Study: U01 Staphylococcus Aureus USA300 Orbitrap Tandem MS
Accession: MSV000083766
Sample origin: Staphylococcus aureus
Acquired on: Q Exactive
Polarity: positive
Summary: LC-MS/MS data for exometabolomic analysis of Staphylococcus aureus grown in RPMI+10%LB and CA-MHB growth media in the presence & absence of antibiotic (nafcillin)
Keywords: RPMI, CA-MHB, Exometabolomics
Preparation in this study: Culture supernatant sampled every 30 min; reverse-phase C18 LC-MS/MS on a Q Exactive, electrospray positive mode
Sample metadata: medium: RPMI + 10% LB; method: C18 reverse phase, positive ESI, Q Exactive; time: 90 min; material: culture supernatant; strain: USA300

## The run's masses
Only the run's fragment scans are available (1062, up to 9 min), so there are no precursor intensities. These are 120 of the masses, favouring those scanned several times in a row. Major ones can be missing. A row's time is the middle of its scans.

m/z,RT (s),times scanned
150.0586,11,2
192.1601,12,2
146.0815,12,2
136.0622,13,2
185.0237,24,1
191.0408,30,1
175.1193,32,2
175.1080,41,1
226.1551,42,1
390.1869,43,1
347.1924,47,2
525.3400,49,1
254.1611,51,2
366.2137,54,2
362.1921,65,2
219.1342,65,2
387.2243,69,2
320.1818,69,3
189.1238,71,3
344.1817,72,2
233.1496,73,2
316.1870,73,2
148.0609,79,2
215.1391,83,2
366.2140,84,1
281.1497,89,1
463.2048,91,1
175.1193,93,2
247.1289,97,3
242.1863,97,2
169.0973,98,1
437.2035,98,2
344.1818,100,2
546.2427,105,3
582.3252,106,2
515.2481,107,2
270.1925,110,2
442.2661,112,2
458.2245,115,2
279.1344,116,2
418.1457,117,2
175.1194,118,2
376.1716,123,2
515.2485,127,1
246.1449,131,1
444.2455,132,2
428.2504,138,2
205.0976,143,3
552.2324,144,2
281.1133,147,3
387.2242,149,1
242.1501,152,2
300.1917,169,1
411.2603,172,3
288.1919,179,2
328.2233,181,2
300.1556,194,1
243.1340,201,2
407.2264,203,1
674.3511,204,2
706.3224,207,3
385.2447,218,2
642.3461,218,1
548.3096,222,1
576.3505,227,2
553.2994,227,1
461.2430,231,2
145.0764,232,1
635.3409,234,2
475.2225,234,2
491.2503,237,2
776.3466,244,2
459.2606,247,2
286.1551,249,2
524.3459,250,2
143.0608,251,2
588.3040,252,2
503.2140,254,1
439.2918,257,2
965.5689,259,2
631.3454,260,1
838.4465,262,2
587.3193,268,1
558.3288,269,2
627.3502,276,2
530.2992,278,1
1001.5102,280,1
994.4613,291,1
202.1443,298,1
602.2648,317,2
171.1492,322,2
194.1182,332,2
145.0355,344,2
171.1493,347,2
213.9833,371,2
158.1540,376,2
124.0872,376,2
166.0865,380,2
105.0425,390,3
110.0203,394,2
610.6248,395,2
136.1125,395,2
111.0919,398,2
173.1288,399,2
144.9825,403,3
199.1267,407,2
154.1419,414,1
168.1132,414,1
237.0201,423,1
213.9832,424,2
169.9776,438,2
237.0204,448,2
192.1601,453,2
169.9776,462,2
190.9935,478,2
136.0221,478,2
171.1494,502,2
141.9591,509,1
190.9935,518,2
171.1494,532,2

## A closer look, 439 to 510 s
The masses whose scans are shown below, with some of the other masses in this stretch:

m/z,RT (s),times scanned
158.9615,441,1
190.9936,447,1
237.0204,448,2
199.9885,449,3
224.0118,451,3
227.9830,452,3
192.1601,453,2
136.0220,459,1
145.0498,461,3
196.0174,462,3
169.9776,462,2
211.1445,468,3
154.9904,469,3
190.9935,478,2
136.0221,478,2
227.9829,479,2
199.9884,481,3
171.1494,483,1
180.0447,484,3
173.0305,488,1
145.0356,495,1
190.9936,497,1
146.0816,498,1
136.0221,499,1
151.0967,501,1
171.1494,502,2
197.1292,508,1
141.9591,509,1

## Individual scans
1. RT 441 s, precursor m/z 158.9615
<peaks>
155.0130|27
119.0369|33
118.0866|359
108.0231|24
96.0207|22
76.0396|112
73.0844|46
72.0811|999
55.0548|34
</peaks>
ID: Unassigned.

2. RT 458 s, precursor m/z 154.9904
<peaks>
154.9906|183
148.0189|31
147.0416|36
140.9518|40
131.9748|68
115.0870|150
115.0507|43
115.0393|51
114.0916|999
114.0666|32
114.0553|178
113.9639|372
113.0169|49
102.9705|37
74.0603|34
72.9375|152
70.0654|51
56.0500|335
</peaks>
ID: Reads as iron adduct ion (FeC4H7N2O+). This scan alone may not settle the call. Estimated probability 0.90.

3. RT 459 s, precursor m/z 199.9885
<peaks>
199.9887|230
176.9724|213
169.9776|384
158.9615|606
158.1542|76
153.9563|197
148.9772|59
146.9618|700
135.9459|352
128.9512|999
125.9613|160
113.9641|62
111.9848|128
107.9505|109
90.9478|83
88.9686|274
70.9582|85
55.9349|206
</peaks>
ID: Likely inorganic or metal-containing ion. Estimated probability 0.80.

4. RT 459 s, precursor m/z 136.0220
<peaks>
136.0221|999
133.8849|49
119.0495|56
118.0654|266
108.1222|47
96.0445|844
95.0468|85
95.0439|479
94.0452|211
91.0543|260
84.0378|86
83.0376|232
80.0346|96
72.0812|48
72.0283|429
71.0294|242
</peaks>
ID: Tentative composition C7H6NS+. This spectrum alone may not be enough to confirm it. Much of the strong signal is not assigned to this ion.

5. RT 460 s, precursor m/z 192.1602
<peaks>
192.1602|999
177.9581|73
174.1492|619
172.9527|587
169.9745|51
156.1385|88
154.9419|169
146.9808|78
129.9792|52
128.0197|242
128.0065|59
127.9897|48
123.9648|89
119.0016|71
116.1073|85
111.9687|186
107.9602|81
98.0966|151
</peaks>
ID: Ion C9H22NO3+, likely [M+H]+ of C9H21NO3; structure open.

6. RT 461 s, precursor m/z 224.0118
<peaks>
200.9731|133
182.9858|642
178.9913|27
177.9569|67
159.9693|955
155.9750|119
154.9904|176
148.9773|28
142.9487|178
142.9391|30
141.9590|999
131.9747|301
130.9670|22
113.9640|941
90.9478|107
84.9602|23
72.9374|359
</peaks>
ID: Likely inorganic or metal-containing ion. Estimated probability 0.80.

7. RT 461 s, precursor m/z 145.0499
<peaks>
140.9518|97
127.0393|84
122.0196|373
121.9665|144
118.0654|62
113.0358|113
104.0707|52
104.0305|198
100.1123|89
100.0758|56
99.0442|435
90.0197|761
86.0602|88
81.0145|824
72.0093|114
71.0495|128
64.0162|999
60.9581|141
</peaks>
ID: Composition C6H9O4+; not identified further. Much of the strong signal is not assigned to this ion.

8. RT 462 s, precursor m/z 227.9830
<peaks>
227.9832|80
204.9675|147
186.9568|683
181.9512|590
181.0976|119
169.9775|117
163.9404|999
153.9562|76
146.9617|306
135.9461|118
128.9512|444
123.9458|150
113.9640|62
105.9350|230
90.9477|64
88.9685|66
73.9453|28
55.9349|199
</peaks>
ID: Likely inorganic or metal-containing ion. Estimated probability 0.80.

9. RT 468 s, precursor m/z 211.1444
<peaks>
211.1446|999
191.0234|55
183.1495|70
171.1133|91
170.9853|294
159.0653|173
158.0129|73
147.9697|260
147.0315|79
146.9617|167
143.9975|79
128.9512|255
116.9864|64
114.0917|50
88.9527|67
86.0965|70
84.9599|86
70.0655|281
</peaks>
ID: Ion C11H19N2O2+, likely [M+H]+ of C11H18N2O2; structure open.

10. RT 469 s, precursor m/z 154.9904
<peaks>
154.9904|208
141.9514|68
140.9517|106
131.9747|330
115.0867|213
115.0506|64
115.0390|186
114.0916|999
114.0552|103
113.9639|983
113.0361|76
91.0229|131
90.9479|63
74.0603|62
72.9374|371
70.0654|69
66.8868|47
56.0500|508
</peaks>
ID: Reads as iron adduct ion (FeC4H7N2O+). Estimated probability 0.92.

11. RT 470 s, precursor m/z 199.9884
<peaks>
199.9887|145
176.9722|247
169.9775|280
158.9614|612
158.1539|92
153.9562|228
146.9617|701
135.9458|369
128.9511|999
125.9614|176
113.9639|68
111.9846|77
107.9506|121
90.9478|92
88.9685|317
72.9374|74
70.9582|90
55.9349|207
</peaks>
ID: Likely inorganic or metal-containing ion. Estimated probability 0.80.

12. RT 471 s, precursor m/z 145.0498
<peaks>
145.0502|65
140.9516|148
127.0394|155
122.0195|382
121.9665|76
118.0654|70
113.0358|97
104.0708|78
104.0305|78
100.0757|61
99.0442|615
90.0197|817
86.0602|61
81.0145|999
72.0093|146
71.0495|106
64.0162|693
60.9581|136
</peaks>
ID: Composition C6H9O4+; not identified further. Much of the strong signal is not assigned to this ion.

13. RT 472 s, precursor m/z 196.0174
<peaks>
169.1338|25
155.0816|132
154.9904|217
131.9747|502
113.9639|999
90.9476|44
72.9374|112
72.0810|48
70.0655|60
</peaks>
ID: Likely inorganic or metal-containing ion. Estimated probability 0.80.

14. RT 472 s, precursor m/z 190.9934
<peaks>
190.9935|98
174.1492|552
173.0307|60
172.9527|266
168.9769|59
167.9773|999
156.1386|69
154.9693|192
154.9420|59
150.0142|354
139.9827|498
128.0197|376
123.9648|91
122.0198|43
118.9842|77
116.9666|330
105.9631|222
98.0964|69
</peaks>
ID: Likely inorganic or metal-containing ion. Estimated probability 0.80.

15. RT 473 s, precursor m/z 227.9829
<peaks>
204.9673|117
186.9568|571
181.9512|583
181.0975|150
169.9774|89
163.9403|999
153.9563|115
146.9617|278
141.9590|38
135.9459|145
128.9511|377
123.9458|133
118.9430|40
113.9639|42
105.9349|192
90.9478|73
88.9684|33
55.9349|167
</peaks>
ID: Likely inorganic or metal-containing ion. Estimated probability 0.80.

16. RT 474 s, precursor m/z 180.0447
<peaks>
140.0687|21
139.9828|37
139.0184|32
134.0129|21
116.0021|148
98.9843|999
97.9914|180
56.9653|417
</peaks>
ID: Reads as calcium adduct ion (CaC6H10N3O+). Estimated probability 0.73.

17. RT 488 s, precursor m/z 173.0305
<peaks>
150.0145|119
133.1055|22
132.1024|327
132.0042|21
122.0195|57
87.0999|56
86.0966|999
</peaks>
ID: No confident match or formula.

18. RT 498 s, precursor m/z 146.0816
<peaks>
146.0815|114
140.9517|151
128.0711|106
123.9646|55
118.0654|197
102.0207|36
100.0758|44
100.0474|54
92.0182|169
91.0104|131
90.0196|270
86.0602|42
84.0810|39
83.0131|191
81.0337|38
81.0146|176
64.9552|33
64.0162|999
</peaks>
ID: Tentative composition C6H12NO3+. Estimated probability 0.52.
Peak assignments: 83.0131: C4H3O2+; 86.0602: C4H8NO+; 90.0196: C2H4NO3+; 100.0758: C5H10NO+; 128.0711: C6H10NO2+; 146.0815: precursor

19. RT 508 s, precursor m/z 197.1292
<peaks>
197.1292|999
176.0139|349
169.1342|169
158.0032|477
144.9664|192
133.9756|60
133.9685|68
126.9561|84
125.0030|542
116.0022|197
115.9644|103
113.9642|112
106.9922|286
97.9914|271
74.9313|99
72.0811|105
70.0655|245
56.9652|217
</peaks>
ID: Mass differences fit CO to 169.1342. Small ions: 169.1342 C9H17N2O+, 72.0811 C4H10N+, 70.0655 C4H8N+. Possible markers: 70.0655 (proline immonium).

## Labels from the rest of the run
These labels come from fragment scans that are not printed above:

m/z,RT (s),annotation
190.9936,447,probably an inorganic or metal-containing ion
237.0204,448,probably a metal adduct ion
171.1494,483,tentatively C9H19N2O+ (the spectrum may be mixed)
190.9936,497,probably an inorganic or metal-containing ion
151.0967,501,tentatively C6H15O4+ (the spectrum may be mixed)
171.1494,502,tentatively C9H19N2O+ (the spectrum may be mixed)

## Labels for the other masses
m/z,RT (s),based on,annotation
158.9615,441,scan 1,no label
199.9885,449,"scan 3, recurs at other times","probably an inorganic or metal-containing ion (perhaps background, or a peak's tail)"
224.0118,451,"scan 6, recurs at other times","probably an inorganic or metal-containing ion (perhaps background, or a peak's tail)"
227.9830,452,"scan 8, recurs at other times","probably an inorganic or metal-containing ion (perhaps background, or a peak's tail)"
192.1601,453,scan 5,probably C9H21NO3 [M+H]+
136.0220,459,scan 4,tentatively C7H6NS+ (the spectrum may be mixed)
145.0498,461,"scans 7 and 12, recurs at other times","probably C6H9O4+ (the spectrum may be mixed) (perhaps background, or a peak's tail)"
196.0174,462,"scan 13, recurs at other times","probably an inorganic or metal-containing ion (perhaps background, or a peak's tail)"
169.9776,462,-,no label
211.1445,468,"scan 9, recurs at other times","probably C11H18N2O2 [M+H]+ (perhaps background, or a peak's tail)"
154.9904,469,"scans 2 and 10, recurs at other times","probably an iron adduct ion (perhaps background, or a peak's tail)"
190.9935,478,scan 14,probably an inorganic or metal-containing ion
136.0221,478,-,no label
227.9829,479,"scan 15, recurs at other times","probably an inorganic or metal-containing ion (perhaps background, or a peak's tail)"
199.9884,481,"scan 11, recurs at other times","probably an inorganic or metal-containing ion (perhaps background, or a peak's tail)"
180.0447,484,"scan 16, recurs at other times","probably a calcium adduct ion (perhaps background, or a peak's tail)"
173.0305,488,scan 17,no label
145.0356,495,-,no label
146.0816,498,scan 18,tentatively C6H12NO3+
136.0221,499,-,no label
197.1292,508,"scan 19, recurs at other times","no label (perhaps background, or a peak's tail)"
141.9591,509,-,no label